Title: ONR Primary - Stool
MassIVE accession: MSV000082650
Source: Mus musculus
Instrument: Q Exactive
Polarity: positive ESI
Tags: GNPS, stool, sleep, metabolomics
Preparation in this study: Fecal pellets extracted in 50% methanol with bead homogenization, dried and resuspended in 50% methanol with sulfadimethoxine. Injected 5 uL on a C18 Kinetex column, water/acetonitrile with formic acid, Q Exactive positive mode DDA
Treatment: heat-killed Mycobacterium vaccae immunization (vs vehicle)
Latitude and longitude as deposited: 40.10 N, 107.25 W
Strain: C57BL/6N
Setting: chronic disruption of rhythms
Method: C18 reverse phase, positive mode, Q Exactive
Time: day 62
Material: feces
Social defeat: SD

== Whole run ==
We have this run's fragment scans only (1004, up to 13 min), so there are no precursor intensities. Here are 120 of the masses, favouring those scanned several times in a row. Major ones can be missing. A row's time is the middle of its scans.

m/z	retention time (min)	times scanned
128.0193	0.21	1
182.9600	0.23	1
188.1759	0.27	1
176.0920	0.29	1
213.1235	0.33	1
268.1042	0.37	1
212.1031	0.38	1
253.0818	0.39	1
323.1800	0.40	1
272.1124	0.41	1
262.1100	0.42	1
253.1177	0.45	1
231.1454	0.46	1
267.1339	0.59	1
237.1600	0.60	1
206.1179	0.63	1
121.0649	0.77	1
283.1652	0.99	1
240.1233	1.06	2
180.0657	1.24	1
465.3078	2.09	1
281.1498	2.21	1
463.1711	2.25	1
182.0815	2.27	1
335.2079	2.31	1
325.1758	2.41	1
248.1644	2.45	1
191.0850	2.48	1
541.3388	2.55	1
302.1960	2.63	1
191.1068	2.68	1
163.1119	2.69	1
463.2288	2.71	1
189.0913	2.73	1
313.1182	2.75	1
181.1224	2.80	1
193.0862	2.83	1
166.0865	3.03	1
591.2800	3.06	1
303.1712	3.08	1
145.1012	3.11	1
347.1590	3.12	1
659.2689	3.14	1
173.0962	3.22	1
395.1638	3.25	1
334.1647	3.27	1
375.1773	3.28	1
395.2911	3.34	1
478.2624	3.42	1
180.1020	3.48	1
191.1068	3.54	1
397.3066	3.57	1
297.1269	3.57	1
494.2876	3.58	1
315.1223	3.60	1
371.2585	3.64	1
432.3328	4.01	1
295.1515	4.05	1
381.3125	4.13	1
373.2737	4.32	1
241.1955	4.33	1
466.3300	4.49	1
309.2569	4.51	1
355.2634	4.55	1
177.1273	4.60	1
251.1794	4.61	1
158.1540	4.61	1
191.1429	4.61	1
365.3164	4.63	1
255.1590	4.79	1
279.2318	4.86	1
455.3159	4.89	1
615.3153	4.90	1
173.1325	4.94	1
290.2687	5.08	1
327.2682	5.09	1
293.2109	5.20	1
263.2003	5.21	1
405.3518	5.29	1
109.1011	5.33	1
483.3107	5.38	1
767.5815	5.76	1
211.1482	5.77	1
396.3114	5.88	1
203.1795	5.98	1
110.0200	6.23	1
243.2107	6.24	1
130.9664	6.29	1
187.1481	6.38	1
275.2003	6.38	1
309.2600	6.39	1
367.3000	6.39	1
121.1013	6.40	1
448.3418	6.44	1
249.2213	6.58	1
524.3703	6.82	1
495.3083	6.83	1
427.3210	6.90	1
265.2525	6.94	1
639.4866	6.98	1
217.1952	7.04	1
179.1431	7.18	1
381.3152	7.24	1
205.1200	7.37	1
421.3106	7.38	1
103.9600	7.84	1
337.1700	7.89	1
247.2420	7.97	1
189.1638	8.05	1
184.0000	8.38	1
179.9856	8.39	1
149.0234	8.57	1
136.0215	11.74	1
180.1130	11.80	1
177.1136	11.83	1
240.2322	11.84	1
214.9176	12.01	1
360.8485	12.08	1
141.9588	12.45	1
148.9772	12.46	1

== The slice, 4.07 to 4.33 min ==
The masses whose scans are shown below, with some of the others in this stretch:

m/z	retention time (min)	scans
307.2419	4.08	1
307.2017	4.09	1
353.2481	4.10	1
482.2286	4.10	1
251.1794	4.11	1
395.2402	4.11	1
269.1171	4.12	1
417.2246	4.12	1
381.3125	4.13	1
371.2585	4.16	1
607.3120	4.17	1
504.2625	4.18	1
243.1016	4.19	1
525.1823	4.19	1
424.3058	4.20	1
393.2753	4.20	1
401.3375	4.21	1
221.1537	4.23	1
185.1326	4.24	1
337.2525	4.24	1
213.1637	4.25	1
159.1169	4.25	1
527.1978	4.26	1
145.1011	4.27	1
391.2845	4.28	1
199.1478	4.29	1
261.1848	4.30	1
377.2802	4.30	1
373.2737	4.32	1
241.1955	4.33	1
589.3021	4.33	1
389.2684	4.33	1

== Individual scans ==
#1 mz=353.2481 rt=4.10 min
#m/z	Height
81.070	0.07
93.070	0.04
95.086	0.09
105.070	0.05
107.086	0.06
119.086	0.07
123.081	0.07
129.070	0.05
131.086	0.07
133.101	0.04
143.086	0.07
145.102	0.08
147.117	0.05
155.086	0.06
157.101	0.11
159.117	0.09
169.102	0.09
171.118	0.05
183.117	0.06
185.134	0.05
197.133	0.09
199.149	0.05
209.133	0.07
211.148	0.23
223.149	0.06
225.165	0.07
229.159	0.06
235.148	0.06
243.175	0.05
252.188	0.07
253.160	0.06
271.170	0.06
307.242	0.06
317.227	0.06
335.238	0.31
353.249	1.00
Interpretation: Composition C24H33O2+; not identified further. (p = 0.99).
Annotated peaks:
81.070: C6H9+
93.070: C7H9+
95.086: C7H11+
105.070: C8H9+
107.086: C8H11+
119.086: C9H11+
123.081: C8H11O+
129.070: C10H9+
131.086: C10H11+
133.101: C10H13+
143.086: C11H11+
145.102: C11H13+
147.117: C11H15+
155.086: C12H11+
157.101: C12H13+
159.117: C12H15+
169.102: C13H13+
171.118: C13H15+
183.117: C14H15+
197.133: C15H17+
199.149: C15H19+
209.133: C16H17+
211.148: C16H19+
223.149: C17H19+
225.165: C17H21+
229.159: C16H21O+
235.148: C18H19+
243.175: C17H23O+
252.188: C19H24+•
253.160: C18H21O+
271.170: C18H23O2+
307.242: C23H31+
317.227: C24H29+
335.238: C24H31O+
353.249: C24H33O2+ (precursor)

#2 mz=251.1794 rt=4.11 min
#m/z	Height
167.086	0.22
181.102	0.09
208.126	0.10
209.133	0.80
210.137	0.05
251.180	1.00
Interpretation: Composition C19H23+; not identified further. (p = 1.00).
Annotated peaks:
167.086: C13H11+
181.102: C14H13+
208.126: C16H16+•
209.133: C16H17+
251.180: C19H23+ (precursor)

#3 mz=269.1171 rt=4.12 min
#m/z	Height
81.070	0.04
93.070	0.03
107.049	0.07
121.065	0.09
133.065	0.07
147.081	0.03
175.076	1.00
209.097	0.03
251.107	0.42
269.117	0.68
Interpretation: Composition C17H17O3+; not identified further. (p = 1.00).
Annotated peaks:
107.049: C7H7O+
121.065: C8H9O+
133.065: C9H9O+
175.076: C11H11O2+
251.107: C17H15O2+
269.117: C17H17O3+ (precursor)

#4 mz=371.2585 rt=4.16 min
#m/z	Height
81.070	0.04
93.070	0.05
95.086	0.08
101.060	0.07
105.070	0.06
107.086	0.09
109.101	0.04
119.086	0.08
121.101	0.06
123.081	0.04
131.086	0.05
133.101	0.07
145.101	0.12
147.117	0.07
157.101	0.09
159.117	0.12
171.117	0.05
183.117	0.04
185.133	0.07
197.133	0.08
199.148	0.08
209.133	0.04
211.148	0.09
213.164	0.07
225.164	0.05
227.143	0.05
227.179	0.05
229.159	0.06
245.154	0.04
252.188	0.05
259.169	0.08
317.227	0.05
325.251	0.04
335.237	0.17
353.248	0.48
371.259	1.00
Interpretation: Composition C24H35O3+; not identified further. Possibly formed in the source. (p = 1.00).
Annotated peaks:
81.070: C6H9+
93.070: C7H9+
95.086: C7H11+
101.060: C5H9O2+
105.070: C8H9+
107.086: C8H11+
109.101: C8H13+
119.086: C9H11+
121.101: C9H13+
123.081: C8H11O+
131.086: C10H11+
133.101: C10H13+
145.101: C11H13+
147.117: C11H15+
157.101: C12H13+
159.117: C12H15+
171.117: C13H15+
183.117: C14H15+
185.133: C14H17+
197.133: C15H17+
199.148: C15H19+
209.133: C16H17+
211.148: C16H19+
213.164: C16H21+
225.164: C17H21+
227.143: C16H19O+
227.179: C17H23+
229.159: C16H21O+
245.154: C16H21O2+
252.188: C19H24+•
259.169: C17H23O2+
317.227: C24H29+
335.237: C24H31O+
353.248: C24H33O2+
371.259: C24H35O3+ (precursor)

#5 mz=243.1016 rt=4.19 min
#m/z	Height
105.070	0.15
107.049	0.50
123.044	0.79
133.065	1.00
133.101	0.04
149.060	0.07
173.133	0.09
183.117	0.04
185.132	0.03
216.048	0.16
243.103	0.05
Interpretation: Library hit: Equol; C15H14O3; [M+H]+; Oc1ccc(C2COc3cc(O)ccc3C2)cc1.
Annotated peaks:
105.070: C8H9+
107.049: C7H7O+ hydroxybenzyl
123.044: C7H7O2+
133.065: C9H9O+
149.060: C9H9O2+ from *C1COc2cc(O)ccc2C1
243.103: C15H15O3+ (precursor)

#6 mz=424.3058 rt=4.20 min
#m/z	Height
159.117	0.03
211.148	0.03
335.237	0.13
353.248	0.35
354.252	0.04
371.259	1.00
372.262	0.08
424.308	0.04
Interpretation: [M+NH4]+ of C24H38O5; probably 3-Dehydrocholic acid, CC(CCC(=O)O)C1CCC2C3C(O)CC4CC(=O)CCC4(C)C3CC(O)C12C or a near isomer. (p = 0.88).
Chance of each structure for C24H38O5 [M+NH4]+:
3-Dehydrocholic acid, CC(CCC(=O)O)C1CCC2C3C(O)CC4CC(=O)CCC4(C)C3CC(O)C12C (39%)
none of these (61%)
Annotated peaks:
335.237: C24H31O+
353.248: C24H33O2+
371.259: C24H35O3+
424.308: C24H42NO5+ (precursor)

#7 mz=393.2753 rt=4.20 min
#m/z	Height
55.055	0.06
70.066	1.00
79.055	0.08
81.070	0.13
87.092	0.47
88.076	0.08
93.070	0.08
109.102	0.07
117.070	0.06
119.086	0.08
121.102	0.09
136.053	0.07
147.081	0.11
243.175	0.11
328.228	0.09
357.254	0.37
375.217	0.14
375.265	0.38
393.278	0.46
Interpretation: Ion C22H37N2O4+, likely [M+H]+ of C22H36N2O4; structure open. (p = 0.83).
Annotated peaks:
55.055: C4H7+
70.066: C4H8N+
79.055: C6H7+
81.070: C6H9+
87.092: C4H11N2+
88.076: C4H10NO+
93.070: C7H9+
109.102: C8H13+
117.070: C9H9+
119.086: C9H11+
121.102: C9H13+
147.081: C10H11O+
243.175: C17H23O+
328.228: C21H30NO2+
357.254: C22H33N2O2+
375.265: C22H35N2O3+
393.278: C22H37N2O4+ (precursor)

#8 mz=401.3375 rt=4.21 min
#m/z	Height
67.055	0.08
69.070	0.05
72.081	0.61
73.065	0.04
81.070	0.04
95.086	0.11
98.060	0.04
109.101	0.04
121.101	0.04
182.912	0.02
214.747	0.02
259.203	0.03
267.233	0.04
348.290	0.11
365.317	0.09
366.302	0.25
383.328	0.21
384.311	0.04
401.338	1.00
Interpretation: Ion C22H45N2O4+, likely [M+H]+ of C22H44N2O4; structure open. (p = 0.95).
Annotated peaks:
67.055: C5H7+
69.070: C5H9+
72.081: C4H10N+
73.065: C4H9O+
81.070: C6H9+
95.086: C7H11+
98.060: C5H8NO+
109.101: C8H13+
121.101: C9H13+
267.233: C17H31O2+
348.290: C22H38NO2+
365.317: C22H41N2O2+
366.302: C22H40NO3+
383.328: C22H43N2O3+
384.311: C22H42NO4+
401.338: C22H45N2O4+ (precursor)

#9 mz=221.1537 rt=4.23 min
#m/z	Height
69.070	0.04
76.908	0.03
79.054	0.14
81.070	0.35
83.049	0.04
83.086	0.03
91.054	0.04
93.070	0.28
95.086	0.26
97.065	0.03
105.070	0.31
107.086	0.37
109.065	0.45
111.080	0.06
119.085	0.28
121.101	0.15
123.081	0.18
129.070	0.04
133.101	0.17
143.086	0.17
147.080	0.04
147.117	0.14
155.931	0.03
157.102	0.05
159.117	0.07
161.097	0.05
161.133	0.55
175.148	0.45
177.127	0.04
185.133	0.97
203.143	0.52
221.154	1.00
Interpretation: Composition C14H21O2+; not identified further. (p = 0.99).
Annotated peaks:
79.054: C6H7+
81.070: C6H9+
83.049: C5H7O+
91.054: C7H7+
93.070: C7H9+
95.086: C7H11+
105.070: C8H9+
107.086: C8H11+
109.065: C7H9O+
111.080: C7H11O+
119.085: C9H11+
121.101: C9H13+
123.081: C8H11O+
133.101: C10H13+
143.086: C11H11+
147.117: C11H15+
157.102: C12H13+
159.117: C12H15+
161.097: C11H13O+
161.133: C12H17+
175.148: C13H19+
177.127: C12H17O+
185.133: C14H17+
203.143: C14H19O+
221.154: C14H21O2+ (precursor)

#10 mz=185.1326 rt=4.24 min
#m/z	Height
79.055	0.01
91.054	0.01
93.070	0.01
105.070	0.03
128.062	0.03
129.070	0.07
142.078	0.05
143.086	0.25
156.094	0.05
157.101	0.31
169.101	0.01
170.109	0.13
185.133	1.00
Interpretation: Composition C14H17+; not identified further. (p = 1.00).
Annotated peaks:
91.054: C7H7+
105.070: C8H9+
129.070: C10H9+
142.078: C11H10+•
143.086: C11H11+
156.094: C12H12+•
157.101: C12H13+
170.109: C13H14+•
185.133: C14H17+ (precursor)

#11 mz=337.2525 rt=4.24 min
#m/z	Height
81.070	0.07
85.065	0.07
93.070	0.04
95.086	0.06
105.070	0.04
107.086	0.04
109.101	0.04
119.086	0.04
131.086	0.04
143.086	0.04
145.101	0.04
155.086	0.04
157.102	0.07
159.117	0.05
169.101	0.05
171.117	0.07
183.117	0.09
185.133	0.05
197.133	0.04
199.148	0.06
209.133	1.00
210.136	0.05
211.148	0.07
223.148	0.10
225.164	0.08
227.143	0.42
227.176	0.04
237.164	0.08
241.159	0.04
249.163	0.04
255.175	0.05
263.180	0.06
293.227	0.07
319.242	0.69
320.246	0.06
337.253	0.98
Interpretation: Ion formula probably C24H33O+. Possibly formed in the source. (p = 0.84).
Annotated peaks:
81.070: C6H9+
85.065: C5H9O+
93.070: C7H9+
95.086: C7H11+
105.070: C8H9+
107.086: C8H11+
109.101: C8H13+
119.086: C9H11+
145.101: C11H13+
157.102: C12H13+
159.117: C12H15+
169.101: C13H13+
171.117: C13H15+
183.117: C14H15+
185.133: C14H17+
197.133: C15H17+
199.148: C15H19+
209.133: C16H17+
211.148: C16H19+
223.148: C17H19+
225.164: C17H21+
227.143: C16H19O+
237.164: C18H21+
249.163: C19H21+
255.175: C18H23O+
263.180: C20H23+
293.227: C22H29+
319.242: C24H31+
337.253: C24H33O+ (precursor)

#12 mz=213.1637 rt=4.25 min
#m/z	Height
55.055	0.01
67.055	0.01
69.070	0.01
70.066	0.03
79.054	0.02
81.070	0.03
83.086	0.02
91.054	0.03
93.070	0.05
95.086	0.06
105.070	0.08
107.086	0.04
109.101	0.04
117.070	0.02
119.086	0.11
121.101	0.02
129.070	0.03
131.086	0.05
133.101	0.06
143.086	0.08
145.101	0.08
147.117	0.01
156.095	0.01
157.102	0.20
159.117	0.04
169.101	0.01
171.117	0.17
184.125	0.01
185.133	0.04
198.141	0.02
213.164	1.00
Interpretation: Formula only (level 4): ion C16H21+; adduct uncertain.
Annotated peaks:
55.055: C4H7+
69.070: C5H9+
79.054: C6H7+
81.070: C6H9+
83.086: C6H11+
91.054: C7H7+
93.070: C7H9+
95.086: C7H11+
105.070: C8H9+
107.086: C8H11+
109.101: C8H13+
117.070: C9H9+
119.086: C9H11+
121.101: C9H13+
129.070: C10H9+
131.086: C10H11+
133.101: C10H13+
143.086: C11H11+
145.101: C11H13+
147.117: C11H15+
157.102: C12H13+
159.117: C12H15+
171.117: C13H15+
185.133: C14H17+
198.141: C15H18+•
213.164: C16H21+ (precursor)

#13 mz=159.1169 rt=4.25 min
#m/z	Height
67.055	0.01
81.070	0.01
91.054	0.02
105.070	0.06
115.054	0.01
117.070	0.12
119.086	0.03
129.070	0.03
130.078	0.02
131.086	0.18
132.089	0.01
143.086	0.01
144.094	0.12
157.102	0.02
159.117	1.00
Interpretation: Composition C12H15+; not identified further. (p = 1.00).
Annotated peaks:
67.055: C5H7+
81.070: C6H9+
91.054: C7H7+
105.070: C8H9+
115.054: C9H7+
117.070: C9H9+
119.086: C9H11+
129.070: C10H9+
130.078: C10H10+•
131.086: C10H11+
143.086: C11H11+
144.094: C11H12+•
159.117: C12H15+ (precursor)

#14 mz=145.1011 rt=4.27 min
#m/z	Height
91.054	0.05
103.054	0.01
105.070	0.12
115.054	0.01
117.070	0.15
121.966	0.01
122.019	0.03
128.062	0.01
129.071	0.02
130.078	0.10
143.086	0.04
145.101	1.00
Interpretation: Composition C11H13+; not identified further. (p = 1.00).
Annotated peaks:
91.054: C7H7+
103.054: C8H7+
105.070: C8H9+
115.054: C9H7+
117.070: C9H9+
129.071: C10H9+
130.078: C10H10+•
145.101: C11H13+ (precursor)

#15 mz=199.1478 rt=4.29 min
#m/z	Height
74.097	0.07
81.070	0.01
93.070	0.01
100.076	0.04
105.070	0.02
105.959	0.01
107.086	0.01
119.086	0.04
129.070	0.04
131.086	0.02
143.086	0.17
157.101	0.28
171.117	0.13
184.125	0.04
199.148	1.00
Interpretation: Composition C15H19+; not identified further. (p = 1.00).
Annotated peaks:
81.070: C6H9+
105.070: C8H9+
107.086: C8H11+
119.086: C9H11+
129.070: C10H9+
131.086: C10H11+
143.086: C11H11+
157.101: C12H13+
171.117: C13H15+
184.125: C14H16+•
199.148: C15H19+ (precursor)

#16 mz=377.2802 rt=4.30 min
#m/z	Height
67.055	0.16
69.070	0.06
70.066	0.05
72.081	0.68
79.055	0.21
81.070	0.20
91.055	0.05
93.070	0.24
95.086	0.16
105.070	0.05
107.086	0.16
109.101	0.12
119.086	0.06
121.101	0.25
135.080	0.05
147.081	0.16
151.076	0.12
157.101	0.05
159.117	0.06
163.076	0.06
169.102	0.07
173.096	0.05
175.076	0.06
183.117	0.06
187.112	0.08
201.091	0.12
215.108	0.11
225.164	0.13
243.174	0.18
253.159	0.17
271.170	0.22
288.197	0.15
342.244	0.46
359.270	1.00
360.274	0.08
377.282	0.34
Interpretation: Ion C22H37N2O3+, likely [M+H]+ of C22H36N2O3; structure open. (p = 0.95).
Annotated peaks:
67.055: C5H7+
69.070: C5H9+
70.066: C4H8N+
72.081: C4H10N+
79.055: C6H7+
81.070: C6H9+
91.055: C7H7+
93.070: C7H9+
95.086: C7H11+
105.070: C8H9+
107.086: C8H11+
109.101: C8H13+
119.086: C9H11+
121.101: C9H13+
135.080: C9H11O+
147.081: C10H11O+
151.076: C9H11O2+
157.101: C12H13+
159.117: C12H15+
163.076: C10H11O2+
169.102: C13H13+
173.096: C12H13O+
175.076: C11H11O2+
183.117: C14H15+
187.112: C13H15O+
201.091: C13H13O2+
243.174: C17H23O+
288.197: C18H26NO2+
342.244: C22H32NO2+
359.270: C22H35N2O2+
377.282: C22H37N2O3+ (precursor)

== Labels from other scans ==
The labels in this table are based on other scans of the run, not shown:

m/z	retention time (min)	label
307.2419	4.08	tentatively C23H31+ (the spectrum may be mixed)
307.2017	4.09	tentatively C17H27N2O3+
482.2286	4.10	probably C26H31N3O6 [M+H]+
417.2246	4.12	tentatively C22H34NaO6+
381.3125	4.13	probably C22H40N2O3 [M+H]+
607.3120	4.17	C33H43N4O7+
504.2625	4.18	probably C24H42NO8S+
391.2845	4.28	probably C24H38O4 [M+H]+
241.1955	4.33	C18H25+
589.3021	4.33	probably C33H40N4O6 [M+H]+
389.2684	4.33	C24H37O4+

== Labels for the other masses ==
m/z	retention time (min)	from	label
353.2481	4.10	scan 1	C24H33O2+
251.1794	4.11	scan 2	C19H23+
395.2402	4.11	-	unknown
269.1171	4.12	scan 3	C17H17O3+
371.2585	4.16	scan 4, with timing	probably [M+H-2H2O]+ of the molecule that gives 424.3058 (likely 3-Dehydrocholic acid or an isomer)
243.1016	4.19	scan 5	putatively Equol, C15H14O3 [M+H]+
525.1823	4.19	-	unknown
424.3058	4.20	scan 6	likely 3-Dehydrocholic acid or an isomer, C24H38O5 [M+NH4]+
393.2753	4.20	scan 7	probably C22H36N2O4 [M+H]+
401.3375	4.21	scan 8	probably C22H44N2O4 [M+H]+
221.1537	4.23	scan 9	C14H21O2+
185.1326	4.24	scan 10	C14H17+
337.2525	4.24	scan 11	tentatively C24H33O+
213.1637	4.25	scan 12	C16H21+
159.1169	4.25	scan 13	C12H15+
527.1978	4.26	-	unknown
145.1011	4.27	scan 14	C11H13+
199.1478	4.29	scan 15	C15H19+
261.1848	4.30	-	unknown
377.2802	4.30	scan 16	probably C22H36N2O3 [M+H]+
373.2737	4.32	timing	probably [M+H-H2O]+ of the molecule that gives 391.2845 (C24H38O4)

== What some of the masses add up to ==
- At 4.20 min, 2 masses probably come from one molecule, likely 3-Dehydrocholic acid or an isomer (C24H38O5): 424.3058 [M+NH4]+ and 371.2585 [M+H-2H2O]+.
- At 4.28 min, 2 masses probably come from one molecule, C24H38O4: 391.2845 [M+H]+ and 373.2737 [M+H-H2O]+.